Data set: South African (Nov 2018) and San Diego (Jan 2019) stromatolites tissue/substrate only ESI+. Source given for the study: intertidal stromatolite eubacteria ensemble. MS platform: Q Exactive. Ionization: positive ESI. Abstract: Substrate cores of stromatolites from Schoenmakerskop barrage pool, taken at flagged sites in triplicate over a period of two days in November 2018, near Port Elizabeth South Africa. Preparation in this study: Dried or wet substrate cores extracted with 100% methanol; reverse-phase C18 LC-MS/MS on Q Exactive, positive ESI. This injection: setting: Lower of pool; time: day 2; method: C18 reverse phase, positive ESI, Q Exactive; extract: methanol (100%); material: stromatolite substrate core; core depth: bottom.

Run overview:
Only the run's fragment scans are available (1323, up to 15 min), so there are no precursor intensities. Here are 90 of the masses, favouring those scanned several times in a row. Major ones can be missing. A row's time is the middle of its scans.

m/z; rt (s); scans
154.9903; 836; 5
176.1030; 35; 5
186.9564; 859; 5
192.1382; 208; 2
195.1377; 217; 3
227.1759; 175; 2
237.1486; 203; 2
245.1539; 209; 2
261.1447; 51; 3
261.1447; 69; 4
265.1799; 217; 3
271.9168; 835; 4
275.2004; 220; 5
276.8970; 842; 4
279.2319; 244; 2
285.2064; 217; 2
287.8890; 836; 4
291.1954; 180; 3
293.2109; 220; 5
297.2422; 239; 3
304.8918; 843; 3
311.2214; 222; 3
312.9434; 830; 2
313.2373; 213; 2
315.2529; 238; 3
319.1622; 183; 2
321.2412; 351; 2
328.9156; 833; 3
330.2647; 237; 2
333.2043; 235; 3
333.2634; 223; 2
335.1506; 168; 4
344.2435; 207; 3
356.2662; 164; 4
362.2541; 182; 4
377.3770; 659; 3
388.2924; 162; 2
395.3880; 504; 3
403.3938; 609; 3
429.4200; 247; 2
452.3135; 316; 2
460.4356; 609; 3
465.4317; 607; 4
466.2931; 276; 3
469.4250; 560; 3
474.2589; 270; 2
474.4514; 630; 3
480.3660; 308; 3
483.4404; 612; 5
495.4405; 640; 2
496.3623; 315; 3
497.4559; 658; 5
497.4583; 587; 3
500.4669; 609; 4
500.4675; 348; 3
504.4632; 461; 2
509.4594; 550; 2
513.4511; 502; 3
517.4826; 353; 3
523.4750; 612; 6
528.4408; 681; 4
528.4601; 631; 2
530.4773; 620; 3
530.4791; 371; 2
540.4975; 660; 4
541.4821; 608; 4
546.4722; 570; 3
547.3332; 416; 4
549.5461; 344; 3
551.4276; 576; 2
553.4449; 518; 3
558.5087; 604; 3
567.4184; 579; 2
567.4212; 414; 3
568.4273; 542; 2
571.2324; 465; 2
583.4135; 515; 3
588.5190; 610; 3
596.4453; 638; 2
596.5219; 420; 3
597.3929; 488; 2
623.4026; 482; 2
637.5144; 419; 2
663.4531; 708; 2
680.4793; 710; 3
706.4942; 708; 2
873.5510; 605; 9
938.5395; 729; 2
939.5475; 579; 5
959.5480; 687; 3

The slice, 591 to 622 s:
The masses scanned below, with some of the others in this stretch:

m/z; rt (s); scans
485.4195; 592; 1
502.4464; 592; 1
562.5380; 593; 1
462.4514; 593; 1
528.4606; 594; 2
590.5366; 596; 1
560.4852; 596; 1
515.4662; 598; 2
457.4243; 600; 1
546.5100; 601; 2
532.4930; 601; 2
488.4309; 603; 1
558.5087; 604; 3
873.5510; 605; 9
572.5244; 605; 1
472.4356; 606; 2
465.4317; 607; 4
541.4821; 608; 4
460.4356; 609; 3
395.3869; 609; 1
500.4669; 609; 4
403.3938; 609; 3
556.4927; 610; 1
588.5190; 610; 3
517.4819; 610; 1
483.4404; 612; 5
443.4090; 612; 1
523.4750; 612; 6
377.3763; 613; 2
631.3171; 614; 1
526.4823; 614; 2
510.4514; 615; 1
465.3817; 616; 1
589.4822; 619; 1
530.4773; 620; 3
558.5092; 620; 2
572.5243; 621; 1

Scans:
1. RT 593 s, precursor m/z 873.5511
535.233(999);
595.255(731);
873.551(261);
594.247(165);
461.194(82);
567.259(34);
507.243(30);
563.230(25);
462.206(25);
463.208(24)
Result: C54H73N4O6+; most likely C54H72N4O6 as [M+H]+. No structure assigned. Confidence 0.83.
Peak assignments: 535.233: C32H31N4O4+; 594.247: C34H34N4O6+•; 595.255: C34H35N4O6+; 873.551: precursor

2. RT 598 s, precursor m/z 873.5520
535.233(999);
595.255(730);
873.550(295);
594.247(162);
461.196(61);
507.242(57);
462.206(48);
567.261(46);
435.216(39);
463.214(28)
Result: C54H73N4O6+; most likely C54H72N4O6 as [M+H]+. No structure assigned. Confidence 0.83. Class: Tetrapyrroles and derivatives.
Peak assignments: 462.206: C31H28NO3+; 535.233: C32H31N4O4+; 567.261: C33H35N4O5+; 594.247: C34H34N4O6+•; 595.255: C34H35N4O6+; 873.550: precursor

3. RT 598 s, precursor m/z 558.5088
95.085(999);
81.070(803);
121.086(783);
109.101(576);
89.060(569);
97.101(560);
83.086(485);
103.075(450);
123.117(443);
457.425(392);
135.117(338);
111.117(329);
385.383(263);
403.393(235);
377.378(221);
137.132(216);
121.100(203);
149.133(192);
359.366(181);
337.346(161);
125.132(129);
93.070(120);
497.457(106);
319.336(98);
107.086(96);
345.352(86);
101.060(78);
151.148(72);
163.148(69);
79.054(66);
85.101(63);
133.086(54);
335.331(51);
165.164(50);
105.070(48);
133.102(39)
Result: C33H68NO5+; most likely C33H64O5 as [M+NH4]+. No structure assigned. Confidence 0.80.
Peak assignments: 79.054: C6H7+; 81.070: C6H9+; 83.086: C6H11+; 85.101: C6H13+; 93.070: C7H9+; 95.085: C7H11+; 97.101: C7H13+; 101.060: C5H9O2+; 103.075: C5H11O2+; 105.070: C8H9+; 107.086: C8H11+; 109.101: C8H13+; 111.117: C8H15+; 123.117: C9H15+; 125.132: C9H17+; 135.117: C10H15+; 137.132: C10H17+; 149.133: C11H17+; 151.148: C11H19+; 163.148: C12H19+; 165.164: C12H21+; 337.346: C23H45O+; 457.425: C28H57O4+; 497.457: C31H61O4+ loss of C2H7NO

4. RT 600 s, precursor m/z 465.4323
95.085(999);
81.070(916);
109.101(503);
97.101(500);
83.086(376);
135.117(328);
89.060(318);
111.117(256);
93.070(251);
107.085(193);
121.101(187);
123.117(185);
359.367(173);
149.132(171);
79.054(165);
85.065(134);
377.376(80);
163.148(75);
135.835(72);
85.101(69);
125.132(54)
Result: The ion is C30H57O3+. Confidence 0.99.
Peak assignments: 79.054: C6H7+; 81.070: C6H9+; 83.086: C6H11+; 85.065: C5H9O+; 85.101: C6H13+; 93.070: C7H9+; 95.085: C7H11+; 97.101: C7H13+; 107.085: C8H11+; 109.101: C8H13+; 111.117: C8H15+; 123.117: C9H15+; 125.132: C9H17+; 135.117: C10H15+; 149.132: C11H17+; 163.148: C12H19+; 359.367: C26H47+

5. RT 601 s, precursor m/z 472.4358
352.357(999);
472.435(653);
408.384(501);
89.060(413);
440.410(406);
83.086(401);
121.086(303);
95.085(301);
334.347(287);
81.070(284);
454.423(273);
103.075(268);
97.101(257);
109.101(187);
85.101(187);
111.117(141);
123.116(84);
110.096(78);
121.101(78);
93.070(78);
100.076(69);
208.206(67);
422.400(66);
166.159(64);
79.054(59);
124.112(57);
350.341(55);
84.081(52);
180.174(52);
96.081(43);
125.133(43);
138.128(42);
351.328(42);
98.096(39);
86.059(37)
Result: The ion is C28H58NO4+. Confidence 1.00. Class: Glycerolipids.
Peak assignments: 79.054: C6H7+; 81.070: C6H9+; 83.086: C6H11+; 84.081: C5H10N+; 85.101: C6H13+; 93.070: C7H9+; 95.085: C7H11+; 96.081: C6H10N+; 97.101: C7H13+; 100.076: C5H10NO+; 103.075: C5H11O2+; 109.101: C8H13+; 110.096: C7H12N+; 111.117: C8H15+; 123.116: C9H15+; 124.112: C8H14N+; 125.133: C9H17+; 138.128: C9H16N+; 166.159: C11H20N+; 180.174: C12H22N+; 208.206: C14H26N+; 352.357: C23H46NO+; 408.384: C26H50NO2+; 422.400: C27H52NO2+; 440.410: C27H54NO3+ loss of CH4O; 472.435: precursor

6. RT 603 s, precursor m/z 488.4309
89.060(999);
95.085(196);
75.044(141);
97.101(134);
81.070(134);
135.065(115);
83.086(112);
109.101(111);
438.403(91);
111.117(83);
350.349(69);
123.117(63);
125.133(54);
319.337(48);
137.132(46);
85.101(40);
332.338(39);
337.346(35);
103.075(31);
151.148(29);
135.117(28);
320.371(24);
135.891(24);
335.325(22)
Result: Ion formula probably C28H58NO5+. Confidence 0.73.
Peak assignments: 75.044: C3H7O2+; 81.070: C6H9+; 83.086: C6H11+; 85.101: C6H13+; 95.085: C7H11+; 97.101: C7H13+; 109.101: C8H13+; 111.117: C8H15+; 123.117: C9H15+; 125.133: C9H17+; 135.065: C5H11O4+; 137.132: C10H17+

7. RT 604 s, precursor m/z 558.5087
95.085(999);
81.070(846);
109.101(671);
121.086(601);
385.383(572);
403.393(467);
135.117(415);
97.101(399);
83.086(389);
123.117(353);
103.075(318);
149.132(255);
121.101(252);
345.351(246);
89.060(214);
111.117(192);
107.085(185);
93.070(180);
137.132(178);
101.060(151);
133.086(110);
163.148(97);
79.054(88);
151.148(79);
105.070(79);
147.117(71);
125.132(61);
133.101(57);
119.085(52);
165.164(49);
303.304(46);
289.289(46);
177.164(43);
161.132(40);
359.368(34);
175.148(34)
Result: C33H68NO5+; most likely C33H64O5 as [M+NH4]+. No structure assigned. Confidence 0.82.
Peak assignments: 79.054: C6H7+; 81.070: C6H9+; 83.086: C6H11+; 93.070: C7H9+; 95.085: C7H11+; 97.101: C7H13+; 101.060: C5H9O2+; 103.075: C5H11O2+; 105.070: C8H9+; 107.085: C8H11+; 109.101: C8H13+; 111.117: C8H15+; 119.085: C9H11+; 123.117: C9H15+; 125.132: C9H17+; 133.101: C10H13+; 135.117: C10H15+; 137.132: C10H17+; 147.117: C11H15+; 149.132: C11H17+; 151.148: C11H19+; 161.132: C12H17+; 163.148: C12H19+; 165.164: C12H21+; 177.164: C13H21+; 289.289: C21H37+; 303.304: C22H39+

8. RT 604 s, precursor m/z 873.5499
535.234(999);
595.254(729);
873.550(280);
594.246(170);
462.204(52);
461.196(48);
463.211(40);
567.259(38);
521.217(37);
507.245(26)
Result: C54H73N4O6+; most likely C54H72N4O6 as [M+H]+. No structure assigned. Confidence 0.83. Class: Tetrapyrroles and derivatives.
Peak assignments: 463.211: C28H31O6+; 535.234: C32H31N4O4+; 594.246: C34H34N4O6+•; 595.254: C34H35N4O6+; 873.550: precursor

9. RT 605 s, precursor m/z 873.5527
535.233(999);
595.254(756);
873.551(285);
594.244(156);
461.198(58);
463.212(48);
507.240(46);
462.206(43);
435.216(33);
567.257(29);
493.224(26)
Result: C54H73N4O6+; most likely C54H72N4O6 as [M+H]+. No structure assigned. Confidence 0.83. Class: Tetrapyrroles and derivatives.
Peak assignments: 462.206: C31H28NO3+; 535.233: C32H31N4O4+; 595.254: C34H35N4O6+; 873.551: precursor

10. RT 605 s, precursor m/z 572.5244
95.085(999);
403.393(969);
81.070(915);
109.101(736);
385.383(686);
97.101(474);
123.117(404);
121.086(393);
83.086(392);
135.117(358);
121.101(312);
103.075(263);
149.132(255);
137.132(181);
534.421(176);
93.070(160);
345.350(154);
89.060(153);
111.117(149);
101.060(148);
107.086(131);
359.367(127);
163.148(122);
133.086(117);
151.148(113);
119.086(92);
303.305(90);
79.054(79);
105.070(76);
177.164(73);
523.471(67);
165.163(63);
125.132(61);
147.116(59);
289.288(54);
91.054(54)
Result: C34H70NO5+; most likely C34H66O5 as [M+NH4]+. No structure assigned. Confidence 0.78.
Peak assignments: 79.054: C6H7+; 81.070: C6H9+; 83.086: C6H11+; 91.054: C7H7+; 93.070: C7H9+; 95.085: C7H11+; 97.101: C7H13+; 101.060: C5H9O2+; 103.075: C5H11O2+; 105.070: C8H9+; 107.086: C8H11+; 109.101: C8H13+; 111.117: C8H15+; 119.086: C9H11+; 123.117: C9H15+; 125.132: C9H17+; 135.117: C10H15+; 137.132: C10H17+; 147.116: C11H15+; 149.132: C11H17+; 151.148: C11H19+; 163.148: C12H19+; 165.163: C12H21+; 177.164: C13H21+; 303.305: C22H39+; 523.471: C33H63O4+

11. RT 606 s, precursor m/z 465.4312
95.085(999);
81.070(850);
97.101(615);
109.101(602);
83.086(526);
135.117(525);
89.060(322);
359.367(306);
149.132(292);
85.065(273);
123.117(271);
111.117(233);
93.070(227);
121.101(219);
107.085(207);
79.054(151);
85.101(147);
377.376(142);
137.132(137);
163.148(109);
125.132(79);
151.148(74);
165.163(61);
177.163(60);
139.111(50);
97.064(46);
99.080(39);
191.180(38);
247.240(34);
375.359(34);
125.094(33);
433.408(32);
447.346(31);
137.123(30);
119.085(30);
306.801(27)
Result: The ion is C30H57O3+. Confidence 0.99.
Peak assignments: 79.054: C6H7+; 81.070: C6H9+; 83.086: C6H11+; 85.065: C5H9O+; 85.101: C6H13+; 93.070: C7H9+; 95.085: C7H11+; 97.064: C6H9O+; 97.101: C7H13+; 107.085: C8H11+; 109.101: C8H13+; 111.117: C8H15+; 123.117: C9H15+; 125.132: C9H17+; 135.117: C10H15+; 137.132: C10H17+; 139.111: C9H15O+; 149.132: C11H17+; 151.148: C11H19+; 163.148: C12H19+; 165.163: C12H21+; 359.367: C26H47+

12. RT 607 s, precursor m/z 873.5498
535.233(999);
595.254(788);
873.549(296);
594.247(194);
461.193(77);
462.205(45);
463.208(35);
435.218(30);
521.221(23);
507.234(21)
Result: C54H73N4O6+; most likely C54H72N4O6 as [M+H]+. No structure assigned. Confidence 0.83. Class: Tetrapyrroles and derivatives.
Peak assignments: 535.233: C32H31N4O4+; 594.247: C34H34N4O6+•; 595.254: C34H35N4O6+; 873.549: precursor

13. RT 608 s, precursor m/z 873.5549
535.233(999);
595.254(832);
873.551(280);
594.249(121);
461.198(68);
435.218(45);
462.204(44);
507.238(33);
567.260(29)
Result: C54H73N4O6+; most likely C54H72N4O6 as [M+H]+. No structure assigned. Confidence 0.83. Class: Tetrapyrroles and derivatives.
Peak assignments: 535.233: C32H31N4O4+; 594.249: C34H34N4O6+•; 595.254: C34H35N4O6+; 873.551: precursor

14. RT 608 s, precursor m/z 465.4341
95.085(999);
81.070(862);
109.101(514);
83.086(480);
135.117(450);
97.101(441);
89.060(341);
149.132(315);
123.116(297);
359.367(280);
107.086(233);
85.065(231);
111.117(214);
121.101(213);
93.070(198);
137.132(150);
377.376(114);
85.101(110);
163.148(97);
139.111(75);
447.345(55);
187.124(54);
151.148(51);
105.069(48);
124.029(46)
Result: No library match. No formula scored well. Fragments with one fitting formula: 163.148 C12H19+, 151.148 C11H19+, 149.132 C11H17+, 139.111 C9H15O+, 137.132 C10H17+, 135.117 C10H15+, 123.116 C9H15+, 111.117 C8H15+, 109.101 C8H13+, 107.086 C8H11+, 97.101 C7H13+, 95.085 C7H11+, 93.070 C7H9+, 89.060 C4H9O2+, 85.101 C6H13+, 85.065 C5H9O+, 83.086 C6H11+, 81.070 C6H9+. Possible markers: 89.060 (polyethylene glycol unit).

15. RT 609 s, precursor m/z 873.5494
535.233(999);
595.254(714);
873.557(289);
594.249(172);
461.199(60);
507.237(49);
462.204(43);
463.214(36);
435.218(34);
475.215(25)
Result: C54H73N4O6+; most likely C54H72N4O6 as [M+H]+. No structure assigned. Confidence 0.83. Class: Tetrapyrroles and derivatives.
Peak assignments: 535.233: C32H31N4O4+; 594.249: C34H34N4O6+•; 595.254: C34H35N4O6+; 873.557: precursor

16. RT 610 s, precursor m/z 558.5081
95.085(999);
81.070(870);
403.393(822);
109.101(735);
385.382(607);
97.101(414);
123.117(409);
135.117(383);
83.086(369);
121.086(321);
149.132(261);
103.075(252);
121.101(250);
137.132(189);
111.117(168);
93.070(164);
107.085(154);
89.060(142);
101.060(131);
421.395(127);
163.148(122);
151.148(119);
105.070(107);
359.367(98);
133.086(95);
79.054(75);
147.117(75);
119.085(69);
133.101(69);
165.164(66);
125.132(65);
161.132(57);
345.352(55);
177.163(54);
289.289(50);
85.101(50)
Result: C33H68NO5+; most likely C33H64O5 as [M+NH4]+. No structure assigned. Confidence 0.82.
Peak assignments: 79.054: C6H7+; 81.070: C6H9+; 83.086: C6H11+; 85.101: C6H13+; 93.070: C7H9+; 95.085: C7H11+; 97.101: C7H13+; 101.060: C5H9O2+; 103.075: C5H11O2+; 105.070: C8H9+; 107.085: C8H11+; 109.101: C8H13+; 111.117: C8H15+; 119.085: C9H11+; 123.117: C9H15+; 125.132: C9H17+; 133.101: C10H13+; 135.117: C10H15+; 137.132: C10H17+; 147.117: C11H15+; 149.132: C11H17+; 151.148: C11H19+; 161.132: C12H17+; 163.148: C12H19+; 165.164: C12H21+; 177.163: C13H21+; 289.289: C21H37+

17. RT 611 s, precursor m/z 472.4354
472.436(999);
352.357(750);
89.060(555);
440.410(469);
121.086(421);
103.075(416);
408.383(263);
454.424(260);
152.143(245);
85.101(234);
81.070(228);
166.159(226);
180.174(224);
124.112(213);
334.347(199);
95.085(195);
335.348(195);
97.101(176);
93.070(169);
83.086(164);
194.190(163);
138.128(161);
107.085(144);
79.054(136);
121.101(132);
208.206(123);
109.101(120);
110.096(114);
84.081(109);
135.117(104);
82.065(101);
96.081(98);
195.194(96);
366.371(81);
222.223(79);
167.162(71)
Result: The ion is C28H58NO4+. Confidence 1.00.
Peak assignments: 79.054: C6H7+; 81.070: C6H9+; 82.065: C5H8N+; 83.086: C6H11+; 84.081: C5H10N+; 85.101: C6H13+; 93.070: C7H9+; 95.085: C7H11+; 96.081: C6H10N+; 97.101: C7H13+; 103.075: C5H11O2+; 107.085: C8H11+; 109.101: C8H13+; 110.096: C7H12N+; 124.112: C8H14N+; 135.117: C10H15+; 138.128: C9H16N+; 152.143: C10H18N+; 166.159: C11H20N+; 180.174: C12H22N+; 194.190: C13H24N+; 208.206: C14H26N+; 352.357: C23H46NO+; 408.383: C26H50NO2+; 440.410: C27H54NO3+ loss of CH4O; 454.424: C28H56NO3+ loss of H2O; 472.436: precursor

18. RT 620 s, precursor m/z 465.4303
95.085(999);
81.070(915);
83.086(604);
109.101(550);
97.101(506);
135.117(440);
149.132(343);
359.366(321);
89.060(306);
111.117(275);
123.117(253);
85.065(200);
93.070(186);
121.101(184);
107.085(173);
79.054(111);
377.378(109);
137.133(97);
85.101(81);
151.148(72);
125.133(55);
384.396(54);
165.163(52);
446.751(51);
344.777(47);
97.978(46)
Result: The ion is C30H57O3+. Confidence 0.99.
Peak assignments: 79.054: C6H7+; 81.070: C6H9+; 83.086: C6H11+; 85.065: C5H9O+; 85.101: C6H13+; 93.070: C7H9+; 95.085: C7H11+; 97.101: C7H13+; 107.085: C8H11+; 109.101: C8H13+; 111.117: C8H15+; 123.117: C9H15+; 125.133: C9H17+; 135.117: C10H15+; 137.133: C10H17+; 149.132: C11H17+; 151.148: C11H19+; 165.163: C12H21+; 359.366: C26H47+; 377.378: C26H49O+ loss of C4H8O2

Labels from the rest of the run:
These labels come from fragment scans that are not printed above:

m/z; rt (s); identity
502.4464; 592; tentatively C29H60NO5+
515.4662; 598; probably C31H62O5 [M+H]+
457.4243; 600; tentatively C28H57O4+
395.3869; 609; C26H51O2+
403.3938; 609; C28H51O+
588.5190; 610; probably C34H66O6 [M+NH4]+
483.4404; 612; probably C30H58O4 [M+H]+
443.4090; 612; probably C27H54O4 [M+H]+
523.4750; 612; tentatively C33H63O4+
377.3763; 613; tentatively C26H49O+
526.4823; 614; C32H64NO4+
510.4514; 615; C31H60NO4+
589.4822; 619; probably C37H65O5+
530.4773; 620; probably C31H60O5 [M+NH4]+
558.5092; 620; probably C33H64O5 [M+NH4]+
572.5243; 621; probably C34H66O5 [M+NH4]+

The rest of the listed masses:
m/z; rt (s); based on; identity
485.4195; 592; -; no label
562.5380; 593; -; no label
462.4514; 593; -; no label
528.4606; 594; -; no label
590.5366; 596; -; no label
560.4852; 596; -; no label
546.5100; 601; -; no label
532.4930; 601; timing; probably [M+NH4]+ of the molecule that gives 515.4662 (C31H62O5)
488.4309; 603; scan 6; tentatively C28H58NO5+
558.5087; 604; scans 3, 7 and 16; probably C33H64O5 [M+NH4]+
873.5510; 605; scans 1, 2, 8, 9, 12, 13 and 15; probably C54H72N4O6 [M+H]+
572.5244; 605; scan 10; probably C34H66O5 [M+NH4]+
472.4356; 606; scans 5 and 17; C28H58NO4+
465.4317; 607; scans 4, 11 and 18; C30H57O3+
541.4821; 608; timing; probably [M+H]+ of the molecule that gives 558.5087 (C33H64O5)
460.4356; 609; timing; probably [M+NH4]+ of the molecule that gives 443.4090 (C27H54O4)
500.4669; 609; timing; probably [M+NH4]+ of the molecule that gives 483.4404 (C30H58O4)
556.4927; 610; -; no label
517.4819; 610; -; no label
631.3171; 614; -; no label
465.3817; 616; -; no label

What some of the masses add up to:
- At 598 s, 2 masses probably come from one molecule, C31H62O5: 515.4662 [M+H]+ and 532.4930 [M+NH4]+.
- At 604 s, 2 masses probably come from one molecule, C33H64O5: 558.5087 [M+NH4]+ and 541.4821 [M+H]+.
- At 612 s, 2 masses probably come from one molecule, C30H58O4: 483.4404 [M+H]+ and 500.4669 [M+NH4]+.
- At 612 s, 2 masses probably come from one molecule, C27H54O4: 443.4090 [M+H]+ and 460.4356 [M+NH4]+.